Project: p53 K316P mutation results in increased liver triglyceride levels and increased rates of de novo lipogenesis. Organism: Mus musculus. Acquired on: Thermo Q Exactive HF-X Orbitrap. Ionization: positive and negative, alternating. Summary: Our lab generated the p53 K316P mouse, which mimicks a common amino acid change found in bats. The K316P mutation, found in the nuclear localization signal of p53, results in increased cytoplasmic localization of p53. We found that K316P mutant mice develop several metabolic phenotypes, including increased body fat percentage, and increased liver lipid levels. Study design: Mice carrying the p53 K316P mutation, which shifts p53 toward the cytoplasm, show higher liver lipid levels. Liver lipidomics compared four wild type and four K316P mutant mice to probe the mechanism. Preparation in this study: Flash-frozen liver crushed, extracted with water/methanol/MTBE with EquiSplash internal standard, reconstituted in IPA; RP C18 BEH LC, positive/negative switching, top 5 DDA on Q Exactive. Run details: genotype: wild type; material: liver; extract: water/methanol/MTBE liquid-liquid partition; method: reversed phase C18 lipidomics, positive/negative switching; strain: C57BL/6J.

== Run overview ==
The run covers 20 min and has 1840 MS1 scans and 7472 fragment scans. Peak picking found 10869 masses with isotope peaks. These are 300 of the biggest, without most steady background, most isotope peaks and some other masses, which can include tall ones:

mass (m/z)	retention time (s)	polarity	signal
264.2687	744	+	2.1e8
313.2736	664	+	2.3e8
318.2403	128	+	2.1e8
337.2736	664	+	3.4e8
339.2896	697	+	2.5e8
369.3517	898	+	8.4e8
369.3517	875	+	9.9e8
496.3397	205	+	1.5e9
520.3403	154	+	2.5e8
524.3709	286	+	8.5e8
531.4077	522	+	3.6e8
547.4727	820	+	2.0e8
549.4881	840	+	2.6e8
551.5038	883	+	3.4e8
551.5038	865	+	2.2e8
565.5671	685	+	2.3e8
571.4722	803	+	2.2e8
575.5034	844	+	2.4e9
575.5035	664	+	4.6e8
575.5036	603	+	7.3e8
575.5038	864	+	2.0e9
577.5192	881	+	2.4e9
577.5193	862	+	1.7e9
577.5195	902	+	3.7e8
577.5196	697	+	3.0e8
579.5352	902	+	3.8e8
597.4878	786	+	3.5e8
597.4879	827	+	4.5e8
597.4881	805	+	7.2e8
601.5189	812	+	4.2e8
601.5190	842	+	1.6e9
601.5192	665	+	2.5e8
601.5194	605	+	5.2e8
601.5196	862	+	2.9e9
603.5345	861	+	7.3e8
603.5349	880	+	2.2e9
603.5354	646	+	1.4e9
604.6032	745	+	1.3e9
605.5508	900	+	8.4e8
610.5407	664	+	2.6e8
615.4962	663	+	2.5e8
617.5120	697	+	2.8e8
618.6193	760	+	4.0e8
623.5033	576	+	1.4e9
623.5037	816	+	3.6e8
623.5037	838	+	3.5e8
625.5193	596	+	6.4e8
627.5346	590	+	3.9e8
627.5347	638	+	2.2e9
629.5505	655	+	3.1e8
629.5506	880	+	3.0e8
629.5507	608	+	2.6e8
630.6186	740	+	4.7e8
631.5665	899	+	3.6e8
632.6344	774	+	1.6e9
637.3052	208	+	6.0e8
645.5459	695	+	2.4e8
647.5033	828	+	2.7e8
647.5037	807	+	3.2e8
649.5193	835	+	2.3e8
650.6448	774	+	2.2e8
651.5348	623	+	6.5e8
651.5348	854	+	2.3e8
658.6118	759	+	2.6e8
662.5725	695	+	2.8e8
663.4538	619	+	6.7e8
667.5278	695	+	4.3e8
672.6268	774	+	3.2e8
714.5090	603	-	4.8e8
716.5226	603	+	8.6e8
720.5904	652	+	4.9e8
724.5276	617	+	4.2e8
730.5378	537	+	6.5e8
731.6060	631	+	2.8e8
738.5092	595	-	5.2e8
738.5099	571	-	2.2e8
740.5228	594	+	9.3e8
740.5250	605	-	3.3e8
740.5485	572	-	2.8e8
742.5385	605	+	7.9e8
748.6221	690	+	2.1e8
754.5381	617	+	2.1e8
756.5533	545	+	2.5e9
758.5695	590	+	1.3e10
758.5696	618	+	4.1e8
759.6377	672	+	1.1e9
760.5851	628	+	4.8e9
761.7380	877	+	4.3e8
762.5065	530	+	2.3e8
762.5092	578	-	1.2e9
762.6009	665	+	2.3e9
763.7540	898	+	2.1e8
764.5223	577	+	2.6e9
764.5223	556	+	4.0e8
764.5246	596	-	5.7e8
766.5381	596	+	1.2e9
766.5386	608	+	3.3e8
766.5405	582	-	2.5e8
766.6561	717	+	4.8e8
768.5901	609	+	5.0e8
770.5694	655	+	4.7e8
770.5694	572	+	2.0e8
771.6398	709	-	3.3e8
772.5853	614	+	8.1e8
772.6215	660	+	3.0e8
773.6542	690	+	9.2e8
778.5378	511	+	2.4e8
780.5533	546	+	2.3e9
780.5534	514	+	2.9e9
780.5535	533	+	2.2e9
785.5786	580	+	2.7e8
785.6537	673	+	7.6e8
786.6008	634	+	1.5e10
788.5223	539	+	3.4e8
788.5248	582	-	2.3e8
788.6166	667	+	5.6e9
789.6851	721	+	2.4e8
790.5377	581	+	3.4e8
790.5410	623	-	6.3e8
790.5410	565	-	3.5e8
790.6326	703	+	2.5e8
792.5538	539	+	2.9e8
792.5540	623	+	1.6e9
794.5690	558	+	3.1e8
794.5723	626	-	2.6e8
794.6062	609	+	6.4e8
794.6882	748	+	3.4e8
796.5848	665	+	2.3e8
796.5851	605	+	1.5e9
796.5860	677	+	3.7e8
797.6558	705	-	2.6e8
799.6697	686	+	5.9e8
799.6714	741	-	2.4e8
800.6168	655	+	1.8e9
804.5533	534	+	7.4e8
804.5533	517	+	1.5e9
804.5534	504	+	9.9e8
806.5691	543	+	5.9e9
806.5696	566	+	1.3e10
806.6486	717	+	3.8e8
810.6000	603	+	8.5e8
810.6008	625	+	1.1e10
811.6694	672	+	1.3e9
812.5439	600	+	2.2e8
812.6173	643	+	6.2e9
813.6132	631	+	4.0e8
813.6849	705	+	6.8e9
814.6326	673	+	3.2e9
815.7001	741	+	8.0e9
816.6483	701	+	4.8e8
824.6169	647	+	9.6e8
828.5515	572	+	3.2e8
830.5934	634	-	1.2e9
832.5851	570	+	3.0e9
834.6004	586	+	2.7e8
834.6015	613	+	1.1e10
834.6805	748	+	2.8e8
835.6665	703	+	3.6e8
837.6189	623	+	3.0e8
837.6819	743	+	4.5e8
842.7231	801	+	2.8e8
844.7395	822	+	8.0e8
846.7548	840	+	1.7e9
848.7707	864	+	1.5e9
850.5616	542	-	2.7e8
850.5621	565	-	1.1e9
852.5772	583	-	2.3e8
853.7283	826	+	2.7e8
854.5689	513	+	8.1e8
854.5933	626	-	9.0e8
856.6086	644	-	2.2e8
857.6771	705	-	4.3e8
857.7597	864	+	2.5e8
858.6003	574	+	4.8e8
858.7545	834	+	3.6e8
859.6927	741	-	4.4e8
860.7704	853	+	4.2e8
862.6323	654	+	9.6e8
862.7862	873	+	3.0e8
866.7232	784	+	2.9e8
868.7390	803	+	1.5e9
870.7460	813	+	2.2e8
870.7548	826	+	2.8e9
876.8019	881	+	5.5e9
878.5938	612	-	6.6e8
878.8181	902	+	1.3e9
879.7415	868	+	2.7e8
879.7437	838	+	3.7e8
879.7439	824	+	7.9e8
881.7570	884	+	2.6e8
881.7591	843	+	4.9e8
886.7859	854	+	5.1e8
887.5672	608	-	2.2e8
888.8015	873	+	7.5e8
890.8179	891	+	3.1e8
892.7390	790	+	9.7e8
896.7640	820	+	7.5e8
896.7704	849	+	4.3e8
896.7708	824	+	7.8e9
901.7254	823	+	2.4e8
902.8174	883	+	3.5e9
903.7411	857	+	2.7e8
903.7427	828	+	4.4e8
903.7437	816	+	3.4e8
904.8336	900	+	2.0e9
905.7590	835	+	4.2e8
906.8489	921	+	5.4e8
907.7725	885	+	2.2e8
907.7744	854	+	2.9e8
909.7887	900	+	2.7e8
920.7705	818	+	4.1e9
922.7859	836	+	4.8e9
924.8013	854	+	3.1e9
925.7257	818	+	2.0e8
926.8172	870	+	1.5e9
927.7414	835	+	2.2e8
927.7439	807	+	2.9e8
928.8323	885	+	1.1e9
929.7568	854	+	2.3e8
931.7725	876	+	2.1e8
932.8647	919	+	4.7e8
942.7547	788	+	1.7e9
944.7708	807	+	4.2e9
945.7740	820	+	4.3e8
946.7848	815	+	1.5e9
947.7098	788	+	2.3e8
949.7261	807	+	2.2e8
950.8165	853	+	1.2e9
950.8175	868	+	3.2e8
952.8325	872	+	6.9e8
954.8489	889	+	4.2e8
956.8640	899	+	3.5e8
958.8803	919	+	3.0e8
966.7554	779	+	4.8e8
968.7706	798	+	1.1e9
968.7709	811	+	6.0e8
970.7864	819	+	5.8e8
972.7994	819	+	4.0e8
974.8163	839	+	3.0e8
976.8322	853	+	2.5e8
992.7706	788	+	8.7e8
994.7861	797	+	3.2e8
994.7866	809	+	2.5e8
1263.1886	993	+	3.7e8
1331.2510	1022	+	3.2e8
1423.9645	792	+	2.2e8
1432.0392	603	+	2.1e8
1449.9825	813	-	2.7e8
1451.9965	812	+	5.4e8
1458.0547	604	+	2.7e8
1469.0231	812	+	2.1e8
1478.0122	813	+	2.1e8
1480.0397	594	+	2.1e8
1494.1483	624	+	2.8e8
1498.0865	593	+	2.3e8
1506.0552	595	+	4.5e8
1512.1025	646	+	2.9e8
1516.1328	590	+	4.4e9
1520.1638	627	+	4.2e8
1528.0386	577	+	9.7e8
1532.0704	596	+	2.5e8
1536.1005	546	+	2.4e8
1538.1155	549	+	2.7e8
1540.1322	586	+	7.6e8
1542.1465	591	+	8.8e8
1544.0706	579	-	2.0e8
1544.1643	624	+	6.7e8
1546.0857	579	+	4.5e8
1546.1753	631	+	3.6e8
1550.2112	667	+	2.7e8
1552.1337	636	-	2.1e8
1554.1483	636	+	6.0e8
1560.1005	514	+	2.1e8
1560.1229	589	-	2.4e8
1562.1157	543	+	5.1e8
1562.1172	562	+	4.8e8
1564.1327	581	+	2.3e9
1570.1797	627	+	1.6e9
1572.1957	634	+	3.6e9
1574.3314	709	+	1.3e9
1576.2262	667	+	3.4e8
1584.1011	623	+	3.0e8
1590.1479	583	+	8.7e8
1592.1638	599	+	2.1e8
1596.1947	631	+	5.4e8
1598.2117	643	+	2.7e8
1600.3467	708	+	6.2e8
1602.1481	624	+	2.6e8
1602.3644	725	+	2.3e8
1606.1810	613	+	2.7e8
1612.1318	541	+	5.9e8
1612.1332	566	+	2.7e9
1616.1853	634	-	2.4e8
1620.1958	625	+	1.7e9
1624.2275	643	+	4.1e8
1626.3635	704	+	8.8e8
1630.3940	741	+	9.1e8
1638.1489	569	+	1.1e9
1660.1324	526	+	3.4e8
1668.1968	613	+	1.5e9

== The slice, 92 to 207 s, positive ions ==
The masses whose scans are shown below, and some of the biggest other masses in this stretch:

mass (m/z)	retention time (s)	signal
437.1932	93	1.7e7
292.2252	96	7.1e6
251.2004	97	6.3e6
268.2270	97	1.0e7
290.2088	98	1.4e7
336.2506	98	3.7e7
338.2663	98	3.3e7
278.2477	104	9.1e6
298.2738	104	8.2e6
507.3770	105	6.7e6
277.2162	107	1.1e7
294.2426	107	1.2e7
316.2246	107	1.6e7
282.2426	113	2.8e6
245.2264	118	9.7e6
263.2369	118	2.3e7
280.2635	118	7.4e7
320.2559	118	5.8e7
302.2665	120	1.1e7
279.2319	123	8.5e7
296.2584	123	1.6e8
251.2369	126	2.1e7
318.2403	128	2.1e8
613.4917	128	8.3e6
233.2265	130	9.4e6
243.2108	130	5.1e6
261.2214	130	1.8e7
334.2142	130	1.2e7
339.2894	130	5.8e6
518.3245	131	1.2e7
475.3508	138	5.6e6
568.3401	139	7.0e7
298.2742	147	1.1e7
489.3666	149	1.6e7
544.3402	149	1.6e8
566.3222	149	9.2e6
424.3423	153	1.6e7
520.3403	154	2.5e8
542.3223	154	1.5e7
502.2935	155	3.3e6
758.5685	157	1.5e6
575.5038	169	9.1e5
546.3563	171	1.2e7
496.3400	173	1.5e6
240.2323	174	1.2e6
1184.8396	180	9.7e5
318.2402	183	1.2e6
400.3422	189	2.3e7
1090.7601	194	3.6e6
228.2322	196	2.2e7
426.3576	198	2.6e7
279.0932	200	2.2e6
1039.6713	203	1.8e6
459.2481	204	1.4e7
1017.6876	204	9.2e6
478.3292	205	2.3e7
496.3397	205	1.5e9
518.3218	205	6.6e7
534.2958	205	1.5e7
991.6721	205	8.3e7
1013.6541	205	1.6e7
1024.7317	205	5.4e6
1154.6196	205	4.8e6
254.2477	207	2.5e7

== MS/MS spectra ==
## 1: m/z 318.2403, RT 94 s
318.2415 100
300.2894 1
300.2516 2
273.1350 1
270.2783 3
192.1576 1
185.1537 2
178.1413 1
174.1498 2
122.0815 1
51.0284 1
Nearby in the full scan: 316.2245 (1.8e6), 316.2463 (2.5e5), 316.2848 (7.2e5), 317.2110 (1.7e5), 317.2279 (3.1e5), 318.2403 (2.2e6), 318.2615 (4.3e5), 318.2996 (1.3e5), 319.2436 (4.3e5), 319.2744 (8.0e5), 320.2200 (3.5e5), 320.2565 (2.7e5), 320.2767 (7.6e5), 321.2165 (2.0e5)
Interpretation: Ion formula C18H33NNaO2+; adduct and structure open. This ion alone may not settle the call.

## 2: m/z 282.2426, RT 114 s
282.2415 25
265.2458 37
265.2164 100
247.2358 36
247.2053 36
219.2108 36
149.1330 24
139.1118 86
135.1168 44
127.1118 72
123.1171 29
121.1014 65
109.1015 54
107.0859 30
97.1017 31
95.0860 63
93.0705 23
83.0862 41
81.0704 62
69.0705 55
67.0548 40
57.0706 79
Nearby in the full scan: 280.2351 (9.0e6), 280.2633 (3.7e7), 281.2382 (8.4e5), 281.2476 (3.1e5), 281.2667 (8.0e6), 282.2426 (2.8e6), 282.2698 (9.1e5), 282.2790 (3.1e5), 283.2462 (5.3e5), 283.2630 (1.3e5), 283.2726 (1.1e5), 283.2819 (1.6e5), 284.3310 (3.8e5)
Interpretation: Ion formula C17H32NO2+; adduct and structure open. (p = 0.95).
Peaks: 57.0706 C4H9+; 67.0548 C5H7+; 69.0705 C5H9+; 81.0704 C6H9+; 83.0862 C6H11+ (loss of C11H21NO2); 93.0705 C7H9+ (loss of C10H23NO2); 95.0860 C7H11+ (loss of C10H21NO2); 97.1017 C7H13+ (loss of C10H19NO2); 107.0859 C8H11+ (loss of C9H21NO2); 109.1015 C8H13+ (loss of C9H19NO2); 121.1014 C9H13+ (loss of C8H19NO2); 123.1171 C9H15+ (loss of C8H17NO2); 127.1118 C8H15O+ (loss of C9H17NO); 135.1168 C10H15+ (loss of C7H17NO2); 139.1118 C9H15O+ (loss of C8H17NO); 149.1330 C11H17+ (loss of C6H15NO2); 219.2108 C16H27+ (loss of CH5NO2); 265.2164 C17H29O2+ (loss of NH3); 282.2415 C17H32NO2+ precursor

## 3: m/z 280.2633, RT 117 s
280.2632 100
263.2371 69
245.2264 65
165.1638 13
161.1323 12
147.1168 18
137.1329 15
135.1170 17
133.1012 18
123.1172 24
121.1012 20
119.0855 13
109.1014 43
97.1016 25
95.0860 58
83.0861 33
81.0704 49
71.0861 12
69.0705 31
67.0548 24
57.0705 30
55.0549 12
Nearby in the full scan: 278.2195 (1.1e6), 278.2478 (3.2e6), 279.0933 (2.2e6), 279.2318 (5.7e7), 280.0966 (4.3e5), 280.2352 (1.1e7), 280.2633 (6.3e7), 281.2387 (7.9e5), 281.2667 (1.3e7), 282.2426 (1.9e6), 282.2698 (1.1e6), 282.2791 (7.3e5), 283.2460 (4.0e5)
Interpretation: Ion formula C18H34NO+; adduct and structure open. (p = 1.00).
Peaks: 55.0549 C4H7+; 57.0705 C4H9+; 67.0548 C5H7+; 69.0705 C5H9+; 71.0861 C5H11+; 81.0704 C6H9+ (loss of C12H25NO); 83.0861 C6H11+ (loss of C12H23NO); 95.0860 C7H11+ (loss of C11H23NO); 97.1016 C7H13+ (loss of C11H21NO); 109.1014 C8H13+ (loss of C10H21NO); 119.0855 C9H11+; 121.1012 C9H13+ (loss of C9H21NO); 123.1172 C9H15+ (loss of C9H19NO); 133.1012 C10H13+; 135.1170 C10H15+ (loss of C8H19NO); 137.1329 C10H17+ (loss of C8H17NO); 147.1168 C11H15+; 165.1638 C12H21+ (loss of C6H13NO); 245.2264 C18H29+ (loss of H2O + NH3); 263.2371 C18H31O+ (loss of NH3); 280.2632 C18H34NO+ precursor

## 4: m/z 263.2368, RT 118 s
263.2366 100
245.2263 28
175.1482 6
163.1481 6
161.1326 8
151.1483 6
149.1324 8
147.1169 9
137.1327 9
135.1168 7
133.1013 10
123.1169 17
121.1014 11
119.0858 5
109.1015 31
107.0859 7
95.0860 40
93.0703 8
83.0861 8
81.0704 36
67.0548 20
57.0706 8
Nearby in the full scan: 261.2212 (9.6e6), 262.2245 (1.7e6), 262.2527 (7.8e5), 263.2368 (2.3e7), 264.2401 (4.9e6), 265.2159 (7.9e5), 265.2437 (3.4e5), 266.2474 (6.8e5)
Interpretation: Ion formula C18H31O+; adduct and structure open. (p = 1.00). Class: Fatty Acyls.
Peaks: 57.0706 C4H9+; 67.0548 C5H7+ (loss of C13H24O); 81.0704 C6H9+ (loss of C12H22O); 83.0861 C6H11+ (loss of C12H20O); 93.0703 C7H9+ (loss of C11H22O); 95.0860 C7H11+ (loss of C11H20O); 107.0859 C8H11+ (loss of C10H20O); 109.1015 C8H13+ (loss of C10H18O); 119.0858 C9H11+ (loss of C9H20O); 121.1014 C9H13+ (loss of C9H18O); 123.1169 C9H15+ (loss of C9H16O); 133.1013 C10H13+ (loss of C8H18O); 135.1168 C10H15+ (loss of C8H16O); 137.1327 C10H17+ (loss of C8H14O); 147.1169 C11H15+ (loss of C7H16O); 149.1324 C11H17+ (loss of C7H14O); 151.1483 C11H19+ (loss of C7H12O); 161.1326 C12H17+ (loss of C6H14O); 163.1481 C12H19+ (loss of C6H12O); 175.1482 C13H19+ (loss of C5H12O); 245.2263 C18H29+ (loss of H2O); 263.2366 C18H31O+ precursor

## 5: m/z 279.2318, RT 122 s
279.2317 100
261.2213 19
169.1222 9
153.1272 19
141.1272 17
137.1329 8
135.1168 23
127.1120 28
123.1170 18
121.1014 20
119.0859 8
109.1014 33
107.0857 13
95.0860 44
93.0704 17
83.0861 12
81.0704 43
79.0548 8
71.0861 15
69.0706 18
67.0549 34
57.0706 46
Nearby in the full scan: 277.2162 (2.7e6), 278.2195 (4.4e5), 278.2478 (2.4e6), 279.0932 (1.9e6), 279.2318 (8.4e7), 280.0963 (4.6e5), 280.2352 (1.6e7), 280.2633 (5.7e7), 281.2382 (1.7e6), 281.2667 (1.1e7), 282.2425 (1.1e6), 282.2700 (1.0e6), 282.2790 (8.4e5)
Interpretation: Ion formula C18H31O2+; adduct and structure open. (p = 1.00).
Peaks: 57.0706 C4H9+; 67.0549 C5H7+; 69.0706 C5H9+; 71.0861 C5H11+; 79.0548 C6H7+; 81.0704 C6H9+ (loss of C12H22O2); 83.0861 C6H11+ (loss of C12H20O2); 93.0704 C7H9+ (loss of C11H22O2); 95.0860 C7H11+ (loss of C11H20O2); 107.0857 C8H11+ (loss of C10H20O2); 109.1014 C8H13+ (loss of C10H18O2); 119.0859 C9H11+ (loss of C9H20O2); 121.1014 C9H13+ (loss of C9H18O2); 123.1170 C9H15+ (loss of C9H16O2); 127.1120 C8H15O+ (loss of C10H16O); 135.1168 C10H15+ (loss of C8H16O2); 137.1329 C10H17+ (loss of C8H14O2); 141.1272 C9H17O+ (loss of C9H14O); 153.1272 C10H17O+ (loss of C8H14O); 169.1222 C10H17O2+ (loss of C8H14); 261.2213 C18H29O+ (loss of H2O); 279.2317 C18H31O2+ precursor

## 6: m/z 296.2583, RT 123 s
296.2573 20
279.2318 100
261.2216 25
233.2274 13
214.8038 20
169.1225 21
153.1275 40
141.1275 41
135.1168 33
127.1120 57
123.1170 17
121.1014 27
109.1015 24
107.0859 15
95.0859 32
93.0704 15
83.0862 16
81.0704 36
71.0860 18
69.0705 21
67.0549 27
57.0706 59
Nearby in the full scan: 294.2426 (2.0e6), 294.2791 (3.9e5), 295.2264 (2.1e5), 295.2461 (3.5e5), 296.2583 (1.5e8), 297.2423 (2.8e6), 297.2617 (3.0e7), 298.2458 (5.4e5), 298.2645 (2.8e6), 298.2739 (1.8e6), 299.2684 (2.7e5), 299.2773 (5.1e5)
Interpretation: This mass peaks at the same time as that of scan 1, and together they fit one molecule, C18H33NO2, as [M+Na]+ there and [M+H]+ here. The ion is then C18H34NO2+.
Peaks: 57.0706 C4H9+; 67.0549 C5H7+; 69.0705 C5H9+; 71.0860 C5H11+; 81.0704 C6H9+; 83.0862 C6H11+; 93.0704 C7H9+; 95.0859 C7H11+; 107.0859 C8H11+ (loss of C10H23NO2); 109.1015 C8H13+ (loss of C10H21NO2); 121.1014 C9H13+ (loss of C9H21NO2); 123.1170 C9H15+ (loss of C9H19NO2); 127.1120 C8H15O+ (loss of C10H19NO); 135.1168 C10H15+ (loss of C8H19NO2); 141.1275 C9H17O+ (loss of C9H17NO); 153.1275 C10H17O+ (loss of C8H17NO); 169.1225 C10H17O2+ (loss of C8H17N); 233.2274 C17H29+ (loss of CH5NO2); 261.2216 C18H29O+ (loss of H2O + NH3); 279.2318 C18H31O2+ (loss of NH3); 296.2573 C18H34NO2+ precursor

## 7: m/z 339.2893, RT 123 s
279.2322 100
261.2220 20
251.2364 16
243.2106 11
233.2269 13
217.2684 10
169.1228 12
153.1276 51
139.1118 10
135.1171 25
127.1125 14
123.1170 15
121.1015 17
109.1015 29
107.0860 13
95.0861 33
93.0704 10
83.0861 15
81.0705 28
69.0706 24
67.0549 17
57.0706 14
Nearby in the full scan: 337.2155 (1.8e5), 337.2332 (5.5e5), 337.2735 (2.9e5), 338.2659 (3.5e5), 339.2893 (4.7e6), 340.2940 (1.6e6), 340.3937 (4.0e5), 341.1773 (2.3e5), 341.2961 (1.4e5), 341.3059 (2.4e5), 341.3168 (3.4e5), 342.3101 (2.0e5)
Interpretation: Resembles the [M+H-H2O]+ spectrum of 8-hydroxy-8-(3-octyloxiran-2-yl)octanoic acid (CCCCCCCCC1OC1C(O)CCCCCCC(=O)O, m/z 297.2424); the precursor differs by +C3H6. Ion formula C21H39O3+. Treat the relationship as a lead only.
Peaks: 57.0706 C4H9+; 67.0549 C5H7+; 69.0706 C5H9+; 81.0705 C6H9+; 83.0861 C6H11+; 93.0704 C7H9+; 95.0861 C7H11+; 107.0860 C8H11+; 109.1015 C8H13+; 121.1015 C9H13+; 123.1170 C9H15+; 127.1125 C8H15O+; 135.1171 C10H15+; 139.1118 C9H15O+; 153.1276 C10H17O+ (loss of C11H22O2); 233.2269 C17H29+ (loss of C4H10O3); 261.2220 C18H29O+; 279.2322 C18H31O2+ (loss of C3H8O)

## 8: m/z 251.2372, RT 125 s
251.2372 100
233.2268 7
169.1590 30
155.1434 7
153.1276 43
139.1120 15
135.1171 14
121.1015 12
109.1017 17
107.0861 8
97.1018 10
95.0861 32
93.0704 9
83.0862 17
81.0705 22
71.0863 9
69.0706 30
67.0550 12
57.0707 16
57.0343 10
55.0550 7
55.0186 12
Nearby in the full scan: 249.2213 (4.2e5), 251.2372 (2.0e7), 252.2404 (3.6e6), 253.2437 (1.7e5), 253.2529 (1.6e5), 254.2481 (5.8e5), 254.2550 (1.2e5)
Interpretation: Ion formula C17H31O+; adduct and structure open. (p = 1.00). Class: Organooxygen compounds.
Peaks: 55.0186 C3H3O+ (loss of C14H28); 55.0550 C4H7+ (loss of C13H24O); 57.0343 C3H5O+ (loss of C14H26); 57.0707 C4H9+ (loss of C13H22O); 67.0550 C5H7+ (loss of C12H24O); 69.0706 C5H9+ (loss of C12H22O); 71.0863 C5H11+ (loss of C12H20O); 81.0705 C6H9+ (loss of C11H22O); 83.0862 C6H11+ (loss of C11H20O); 93.0704 C7H9+ (loss of C10H22O); 95.0861 C7H11+ (loss of C10H20O); 97.1018 C7H13+ (loss of C10H18O); 107.0861 C8H11+ (loss of C9H20O); 109.1017 C8H13+ (loss of C9H18O); 121.1015 C9H13+ (loss of C8H18O); 135.1171 C10H15+ (loss of C7H16O); 139.1120 C9H15O+ (loss of C8H16); 153.1276 C10H17O+ (loss of C7H14); 155.1434 C10H19O+ (loss of C7H12); 169.1590 C11H21O+ (loss of C6H10); 233.2268 C17H29+ (loss of H2O); 251.2372 C17H31O+ precursor

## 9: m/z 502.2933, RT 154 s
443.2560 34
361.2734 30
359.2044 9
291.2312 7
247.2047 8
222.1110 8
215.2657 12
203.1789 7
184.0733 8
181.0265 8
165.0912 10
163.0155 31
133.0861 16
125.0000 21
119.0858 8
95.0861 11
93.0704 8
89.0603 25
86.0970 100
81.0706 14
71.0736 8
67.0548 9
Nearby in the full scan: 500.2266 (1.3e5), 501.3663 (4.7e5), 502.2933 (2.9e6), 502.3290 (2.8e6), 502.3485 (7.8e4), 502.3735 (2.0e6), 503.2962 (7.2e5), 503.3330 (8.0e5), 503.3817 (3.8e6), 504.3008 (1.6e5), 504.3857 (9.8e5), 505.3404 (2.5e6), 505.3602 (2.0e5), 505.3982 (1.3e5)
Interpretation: Tentative composition C25H45NO7P+. (p = 0.80) The spectrum may be mixed.
Peaks: 67.0548 C5H7+; 81.0706 C6H9+; 86.0970 C5H12N+; 93.0704 C7H9+; 95.0861 C7H11+; 119.0858 C9H11+; 125.0000 C2H6O4P+; 163.0155 C5H8O4P+; 165.0912 C10H13O2+; 181.0265 C5H10O5P+; 184.0733 C5H15NO4P+; 443.2560 C23H40O6P+ (loss of C2H5NO)

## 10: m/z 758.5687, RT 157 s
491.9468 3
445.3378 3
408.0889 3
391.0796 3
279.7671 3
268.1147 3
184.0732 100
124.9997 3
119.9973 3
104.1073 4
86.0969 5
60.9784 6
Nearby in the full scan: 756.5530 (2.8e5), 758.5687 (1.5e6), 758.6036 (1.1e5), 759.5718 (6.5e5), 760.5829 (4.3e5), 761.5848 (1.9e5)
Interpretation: PC 34:2, C42H80NO8P, [M+H]+; phosphatidylcholine by its class-specific fragments.
Peaks: 86.0969 C5H12N+; 104.1073 C5H14NO+; 184.0732 C5H15NO4P+

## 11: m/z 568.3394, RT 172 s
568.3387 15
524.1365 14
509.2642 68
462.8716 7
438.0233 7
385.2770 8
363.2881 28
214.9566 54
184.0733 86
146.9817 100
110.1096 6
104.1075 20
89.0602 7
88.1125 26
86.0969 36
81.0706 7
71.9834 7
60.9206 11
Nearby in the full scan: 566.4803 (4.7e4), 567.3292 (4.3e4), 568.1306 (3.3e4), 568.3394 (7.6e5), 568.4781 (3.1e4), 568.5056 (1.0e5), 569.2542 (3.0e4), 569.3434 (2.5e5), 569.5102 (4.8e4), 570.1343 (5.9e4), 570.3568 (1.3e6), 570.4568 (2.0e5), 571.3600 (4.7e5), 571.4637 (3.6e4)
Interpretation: Likely formula C28H52NO7P ([M+Na]+, ion C28H52NNaO7P+). (p = 0.70). Class: Glycerophospholipids.
Peaks: 81.0706 C6H9+; 86.0969 C5H12N+; 88.1125 C5H14N+; 104.1075 C5H14NO+; 146.9817 C2H5NaO4P+; 363.2881 C21H40NaO3+; 509.2642 C25H43NaO7P+ (loss of C3H9N); 568.3387 C28H52NNaO7P+ precursor

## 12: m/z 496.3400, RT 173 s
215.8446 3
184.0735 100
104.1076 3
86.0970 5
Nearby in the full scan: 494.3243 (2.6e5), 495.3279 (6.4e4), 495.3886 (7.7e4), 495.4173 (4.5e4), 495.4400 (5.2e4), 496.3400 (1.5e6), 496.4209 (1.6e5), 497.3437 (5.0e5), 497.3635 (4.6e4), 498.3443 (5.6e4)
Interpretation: [M+H]+ of LPC 16:0, C24H50NO7P (rule-based lipid annotation).
Peaks: 86.0970 C5H12N+; 184.0735 C5H15NO4P+

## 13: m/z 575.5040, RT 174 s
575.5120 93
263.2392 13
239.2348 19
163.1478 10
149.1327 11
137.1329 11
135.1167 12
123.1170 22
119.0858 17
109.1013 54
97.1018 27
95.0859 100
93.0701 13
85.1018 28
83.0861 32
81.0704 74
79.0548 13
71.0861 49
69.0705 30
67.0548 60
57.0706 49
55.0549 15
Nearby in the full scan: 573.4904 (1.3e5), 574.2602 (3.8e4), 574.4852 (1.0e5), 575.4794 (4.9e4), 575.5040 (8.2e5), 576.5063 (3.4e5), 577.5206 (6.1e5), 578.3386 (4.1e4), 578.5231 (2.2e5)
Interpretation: Precursor ion composition C37H67O4+; no structure assigned.
Peaks: 55.0549 C4H7+; 57.0706 C4H9+; 67.0548 C5H7+; 69.0705 C5H9+; 71.0861 C5H11+; 79.0548 C6H7+; 81.0704 C6H9+; 83.0861 C6H11+; 85.1018 C6H13+; 93.0701 C7H9+; 95.0859 C7H11+; 97.1018 C7H13+; 109.1013 C8H13+; 119.0858 C9H11+; 123.1170 C9H15+; 135.1167 C10H15+; 137.1329 C10H17+; 149.1327 C11H17+; 163.1478 C12H19+; 575.5120 C37H67O4+ precursor

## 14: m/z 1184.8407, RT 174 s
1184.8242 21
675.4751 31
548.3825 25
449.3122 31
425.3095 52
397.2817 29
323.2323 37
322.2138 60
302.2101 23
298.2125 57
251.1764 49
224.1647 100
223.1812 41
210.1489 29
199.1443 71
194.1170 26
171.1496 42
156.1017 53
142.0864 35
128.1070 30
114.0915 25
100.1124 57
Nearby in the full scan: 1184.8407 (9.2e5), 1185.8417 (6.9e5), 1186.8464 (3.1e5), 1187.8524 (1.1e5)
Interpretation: Ion formula C62H110N11O11+; adduct and structure open. (p = 0.92).
Peaks: 100.1124 C6H14N+; 114.0915 C6H12NO+; 128.1070 C7H14NO+; 142.0864 C7H12NO2+; 156.1017 C8H14NO2+; 171.1496 C9H19N2O+; 194.1170 C9H14N4O+•; 199.1443 C10H19N2O2+; 210.1489 C12H20NO2+; 223.1812 C13H23N2O+; 224.1647 C13H22NO2+; 251.1764 C14H23N2O2+; 302.2101 C15H24N7+; 322.2138 C17H28N3O3+; 323.2323 C14H27N8O+

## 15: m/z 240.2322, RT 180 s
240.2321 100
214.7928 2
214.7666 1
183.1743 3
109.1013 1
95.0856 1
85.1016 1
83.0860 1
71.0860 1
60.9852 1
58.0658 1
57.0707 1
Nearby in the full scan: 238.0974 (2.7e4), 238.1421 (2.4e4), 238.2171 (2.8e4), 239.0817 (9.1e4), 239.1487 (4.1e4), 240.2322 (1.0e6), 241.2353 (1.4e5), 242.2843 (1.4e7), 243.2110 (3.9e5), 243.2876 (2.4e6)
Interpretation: Ion formula C15H30NO+; adduct and structure open. (p = 0.99).
Chance of each structure: N-cyclopropyldodecanamide, CCCCCCCCCCCC(=O)NC1CC1 as [M+H]+, p=15%; Lauric isopropanolamide, CCCCCCCCCCCC(=O)NCC(C)O as [M+H-H2O]+, p=8%; something else, p=77%
Peaks: 57.0707 C4H9+ (loss of C11H21NO); 58.0658 C3H8N+ (loss of C12H22O); 71.0860 C5H11+ (loss of C10H19NO); 83.0860 C6H11+ (loss of C9H19NO); 85.1016 C6H13+ (loss of C9H17NO); 95.0856 C7H11+ (loss of C8H19NO); 109.1013 C8H13+ (loss of C7H17NO); 183.1743 C12H23O+ (loss of C3H7N); 240.2321 C15H30NO+ precursor

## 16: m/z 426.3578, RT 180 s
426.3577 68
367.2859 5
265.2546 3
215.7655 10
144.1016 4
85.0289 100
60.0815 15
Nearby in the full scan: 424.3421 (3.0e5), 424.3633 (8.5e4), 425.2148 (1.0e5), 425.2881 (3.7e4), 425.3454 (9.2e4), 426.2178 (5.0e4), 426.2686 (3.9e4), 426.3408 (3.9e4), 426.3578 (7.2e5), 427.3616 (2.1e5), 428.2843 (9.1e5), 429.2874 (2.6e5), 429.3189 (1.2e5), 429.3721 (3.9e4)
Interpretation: Level 3: CAR 18:1 | C25H47NO4 | [M+H]+.
Peaks: 60.0815 C3H10N+; 85.0289 C4H5O2+; 367.2859 C22H39O4+ (loss of C3H9N); 426.3577 C25H48NO4+ precursor

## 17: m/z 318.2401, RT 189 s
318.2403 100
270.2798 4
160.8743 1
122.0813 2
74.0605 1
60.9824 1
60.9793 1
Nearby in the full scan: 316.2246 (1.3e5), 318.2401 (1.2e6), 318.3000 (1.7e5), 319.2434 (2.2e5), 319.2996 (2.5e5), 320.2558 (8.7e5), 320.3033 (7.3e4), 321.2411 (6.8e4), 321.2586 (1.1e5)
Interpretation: Ion formula C18H33NNaO2+; adduct and structure open. This ion alone may not settle the call.

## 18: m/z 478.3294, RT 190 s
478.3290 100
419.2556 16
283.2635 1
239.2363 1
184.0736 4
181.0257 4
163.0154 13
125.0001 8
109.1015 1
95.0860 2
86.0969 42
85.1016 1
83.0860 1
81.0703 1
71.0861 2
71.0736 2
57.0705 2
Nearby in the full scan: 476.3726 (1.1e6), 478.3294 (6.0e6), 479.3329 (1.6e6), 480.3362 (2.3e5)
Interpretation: Probably LPC 16:0, C24H50NO7P, as [M+H-H2O]+. (p = 0.82).
Peaks: 57.0705 C4H9+; 71.0861 C5H11+; 86.0969 C5H12N+; 125.0001 C2H6O4P+; 163.0154 C5H8O4P+; 184.0736 C5H15NO4P+; 478.3290 C24H49NO6P+ precursor

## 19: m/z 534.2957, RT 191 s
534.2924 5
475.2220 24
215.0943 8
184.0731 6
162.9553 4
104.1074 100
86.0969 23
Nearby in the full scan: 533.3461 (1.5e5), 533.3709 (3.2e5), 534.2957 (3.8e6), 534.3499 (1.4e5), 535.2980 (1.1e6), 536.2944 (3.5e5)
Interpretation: Probably LPC 16:0, C24H50NO7P, as [M+K]+. (p = 0.81).
Peaks: 86.0969 C5H12N+; 104.1074 C5H14NO+; 162.9553 C2H5KO4P+; 184.0731 C5H15NO4P+; 475.2220 C21H41KO7P+ (loss of C3H9N); 534.2924 C24H50KNO7P+ precursor

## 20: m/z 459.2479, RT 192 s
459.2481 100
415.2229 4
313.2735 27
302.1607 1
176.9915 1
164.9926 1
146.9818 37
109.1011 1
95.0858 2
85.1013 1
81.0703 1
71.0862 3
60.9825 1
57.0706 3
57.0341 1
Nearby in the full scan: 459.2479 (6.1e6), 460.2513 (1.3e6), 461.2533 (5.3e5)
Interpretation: Tentative composition C21H41NaO7P+. (p = 0.59). Class: Glycerophospholipids.
Chance of each structure for C21H41O7P [M+Na]+: CCCCCCCCCCCCCCCC(=O)OCC(O)COP1(=O)OCCO1 (in silico), p=12%; something else, p=88%
Peaks: 57.0706 C4H9+; 71.0862 C5H11+; 95.0858 C7H11+; 146.9818 C2H5NaO4P+; 415.2229 C19H37NaO6P+ (loss of C2H4O); 459.2481 C21H41NaO7P+ precursor

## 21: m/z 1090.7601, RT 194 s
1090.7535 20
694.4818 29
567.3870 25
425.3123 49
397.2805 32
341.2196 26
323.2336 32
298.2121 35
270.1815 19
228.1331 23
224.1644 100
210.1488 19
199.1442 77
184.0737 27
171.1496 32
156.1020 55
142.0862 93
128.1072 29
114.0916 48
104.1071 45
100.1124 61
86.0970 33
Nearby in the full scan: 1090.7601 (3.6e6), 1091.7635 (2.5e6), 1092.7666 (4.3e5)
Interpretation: Likely formula C55H99N11O11 ([M+H]+, ion C55H100N11O11+). (p = 0.78).
Chance of each structure for C55H99N11O11 [M+H]+: CCC1NC(=O)CN(C)C(=O)C(C(C)C)N(C)C(=O)C(CC(C)C)N(C)C(=O)C(CC(C)C)N(C)C(=O)C(C)NC(=O)C(C)NC(=O)C(CC(C)C)N(C)C(=O)C(C(C)C)NC(=O)C(CC(C)C)N(C)C(=O)CN(C)C1=O, p=17%; something else, p=83%
Peaks: 86.0970 C5H12N+; 100.1124 C6H14N+; 104.1071 C5H14NO+; 114.0916 C6H12NO+; 128.1072 C7H14NO+; 142.0862 C7H12NO2+; 156.1020 C8H14NO2+; 171.1496 C9H19N2O+; 199.1442 C10H19N2O2+; 210.1488 C12H20NO2+; 224.1644 C13H22NO2+; 270.1815 C13H24N3O3+; 298.2121 C13H26N6O2+•; 323.2336 C18H31N2O3+; 1090.7535 C55H100N11O11+ precursor

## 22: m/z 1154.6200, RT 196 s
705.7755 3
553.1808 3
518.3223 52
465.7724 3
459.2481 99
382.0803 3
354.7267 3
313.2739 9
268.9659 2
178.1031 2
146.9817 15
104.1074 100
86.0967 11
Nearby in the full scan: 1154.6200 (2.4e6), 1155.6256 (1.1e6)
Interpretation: Fragments with one fitting formula: 104.1074 C5H14NO+, 86.0967 C5H12N+. Possible markers: 104.1074 (choline).

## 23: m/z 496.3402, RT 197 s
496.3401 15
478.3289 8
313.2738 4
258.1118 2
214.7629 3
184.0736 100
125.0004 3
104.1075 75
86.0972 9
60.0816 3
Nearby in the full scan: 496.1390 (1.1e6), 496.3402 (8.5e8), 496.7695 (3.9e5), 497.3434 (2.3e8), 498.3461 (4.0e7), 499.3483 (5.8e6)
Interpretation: Comes out with scan 18, and the two masses fit one molecule, C24H50NO7P, as [M+H-H2O]+ there and [M+H]+ here. [M+H]+ of LPC 16:0, C24H50NO7P (rule-based lipid annotation).
Peaks: 86.0972 C5H12N+; 104.1075 C5H14NO+; 184.0736 C5H15NO4P+; 496.3401 C24H51NO7P+ precursor

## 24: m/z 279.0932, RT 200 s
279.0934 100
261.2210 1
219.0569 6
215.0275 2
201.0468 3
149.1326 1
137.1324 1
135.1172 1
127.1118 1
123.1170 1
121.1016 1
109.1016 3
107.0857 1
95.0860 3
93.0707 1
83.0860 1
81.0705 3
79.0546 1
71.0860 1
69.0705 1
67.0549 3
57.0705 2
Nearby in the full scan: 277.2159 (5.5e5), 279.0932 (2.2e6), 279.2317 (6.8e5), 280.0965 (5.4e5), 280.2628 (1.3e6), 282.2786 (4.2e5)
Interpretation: Ion formula C18H16OP+; adduct and structure open.

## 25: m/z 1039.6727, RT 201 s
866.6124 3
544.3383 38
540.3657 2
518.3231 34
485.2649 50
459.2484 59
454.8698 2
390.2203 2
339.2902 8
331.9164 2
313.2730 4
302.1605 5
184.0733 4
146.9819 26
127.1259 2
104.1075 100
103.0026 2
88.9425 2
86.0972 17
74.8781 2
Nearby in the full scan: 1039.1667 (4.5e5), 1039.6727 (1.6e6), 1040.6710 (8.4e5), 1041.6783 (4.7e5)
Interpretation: Fragments with one fitting formula: 104.1075 C5H14NO+, 86.0972 C5H12N+. Possible markers: 104.1075 (choline).

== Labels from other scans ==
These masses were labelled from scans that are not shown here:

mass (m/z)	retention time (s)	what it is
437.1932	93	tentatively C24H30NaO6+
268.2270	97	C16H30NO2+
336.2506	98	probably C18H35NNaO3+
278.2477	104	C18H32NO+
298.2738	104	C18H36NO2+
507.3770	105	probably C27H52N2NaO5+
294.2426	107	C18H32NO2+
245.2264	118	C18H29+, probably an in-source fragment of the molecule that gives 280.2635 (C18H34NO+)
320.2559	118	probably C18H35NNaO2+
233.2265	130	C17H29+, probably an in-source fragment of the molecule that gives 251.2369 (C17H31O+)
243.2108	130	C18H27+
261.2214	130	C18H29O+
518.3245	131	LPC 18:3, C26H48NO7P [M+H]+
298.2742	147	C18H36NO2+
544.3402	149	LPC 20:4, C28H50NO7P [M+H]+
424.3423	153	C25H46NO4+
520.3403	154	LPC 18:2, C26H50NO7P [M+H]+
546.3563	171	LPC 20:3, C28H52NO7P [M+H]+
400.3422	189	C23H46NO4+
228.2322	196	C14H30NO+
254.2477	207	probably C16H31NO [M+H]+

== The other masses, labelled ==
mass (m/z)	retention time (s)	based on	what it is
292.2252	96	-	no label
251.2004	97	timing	probably [M+H-NH3]+ of the molecule that gives 268.2270 (C16H29NO2)
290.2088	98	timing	probably [M+Na]+ of the molecule that gives 268.2270 (C16H29NO2)
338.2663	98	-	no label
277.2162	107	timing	probably [M+H-NH3]+ of the molecule that gives 294.2426 (C18H31NO2)
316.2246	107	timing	probably [M+Na]+ of the molecule that gives 294.2426 (C18H31NO2)
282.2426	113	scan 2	C17H32NO2+
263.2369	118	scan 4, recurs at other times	C18H31O+ (perhaps background, or a peak's tail)
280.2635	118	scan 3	C18H34NO+
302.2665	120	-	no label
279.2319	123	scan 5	C18H31O2+
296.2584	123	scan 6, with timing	probably [M+H]+ of the molecule that gives 318.2403 (C18H33NO2)
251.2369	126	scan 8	C17H31O+
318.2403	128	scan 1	probably C18H33NNaO2+, which with 296.2584, 334.2142 and 613.4917 fits [M+Na]+ of C18H33NO2
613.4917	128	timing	probably [2M+Na]+ of the molecule that gives 318.2403 (C18H33NO2)
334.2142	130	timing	probably [M+K]+ of the molecule that gives 318.2403 (C18H33NO2)
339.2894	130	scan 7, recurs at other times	C21H39O3+ (perhaps background, or a peak's tail)
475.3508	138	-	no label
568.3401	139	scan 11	probably C28H52NO7P [M+Na]+
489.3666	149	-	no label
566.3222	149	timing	probably [M+Na]+ of the molecule that gives 544.3402 (LPC 20:4)
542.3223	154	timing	probably [M+Na]+ of the molecule that gives 520.3403 (LPC 18:2)
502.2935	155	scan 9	tentatively C25H45NO7P+ (the spectrum may be mixed)
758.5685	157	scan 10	PC 34:2, C42H80NO8P [M+H]+
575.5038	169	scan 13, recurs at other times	C37H67O4+ (perhaps background, or a peak's tail)
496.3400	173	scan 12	LPC 16:0, C24H50NO7P [M+H]+
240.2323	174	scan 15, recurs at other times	C15H30NO+ (perhaps background, or a peak's tail)
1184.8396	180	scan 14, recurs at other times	C62H110N11O11+ (perhaps background, or a peak's tail)
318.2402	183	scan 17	probably C18H33NNaO2+
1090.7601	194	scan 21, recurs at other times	probably C55H99N11O11 [M+H]+ (perhaps background, or a peak's tail)
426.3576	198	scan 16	CAR 18:1, C25H47NO4 [M+H]+
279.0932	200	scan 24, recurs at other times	probably C18H16OP+ (perhaps background, or a peak's tail)
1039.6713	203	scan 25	no label
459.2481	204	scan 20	tentatively C21H41NaO7P+
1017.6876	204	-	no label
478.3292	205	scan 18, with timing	probably [M+H-H2O]+ of the molecule that gives 496.3397 (LPC 16:0)
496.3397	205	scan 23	LPC 16:0, C24H50NO7P [M+H]+
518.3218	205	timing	probably [M+Na]+ of the molecule that gives 496.3397 (LPC 16:0)
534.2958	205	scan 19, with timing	probably [M+K]+ of the molecule that gives 496.3397 (LPC 16:0)
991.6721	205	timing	probably [2M+H]+ of the molecule that gives 496.3397 (LPC 16:0)
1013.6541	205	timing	probably [2M+Na]+ of the molecule that gives 496.3397 (LPC 16:0)
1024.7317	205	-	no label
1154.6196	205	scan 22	no label

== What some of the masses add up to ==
- At 97 s, 3 masses probably come from one molecule, C16H29NO2: 268.2270 [M+H]+, 290.2088 [M+Na]+ and 251.2004 [M+H-NH3]+.
- At 107 s, 3 masses probably come from one molecule, C18H31NO2: 294.2426 [M+H]+, 316.2246 [M+Na]+ and 277.2162 [M+H-NH3]+.
- At 128 s, 4 masses probably come from one molecule, C18H33NO2: 318.2403 [M+Na]+, 296.2584 [M+H]+, 334.2142 [M+K]+ and 613.4917 [2M+Na]+.
- At 149 s, 2 masses probably come from one molecule, LPC 20:4 (C28H50NO7P): 544.3402 [M+H]+ and 566.3222 [M+Na]+.
- At 154 s, 2 masses probably come from one molecule, LPC 18:2 (C26H50NO7P): 520.3403 [M+H]+ and 542.3223 [M+Na]+.
- At 205 s, 6 masses probably come from one molecule, LPC 16:0 (C24H50NO7P): 496.3397 [M+H]+, 518.3218 [M+Na]+, 534.2958 [M+K]+, 478.3292 [M+H-H2O]+, 991.6721 [2M+H]+ and 1013.6541 [2M+Na]+.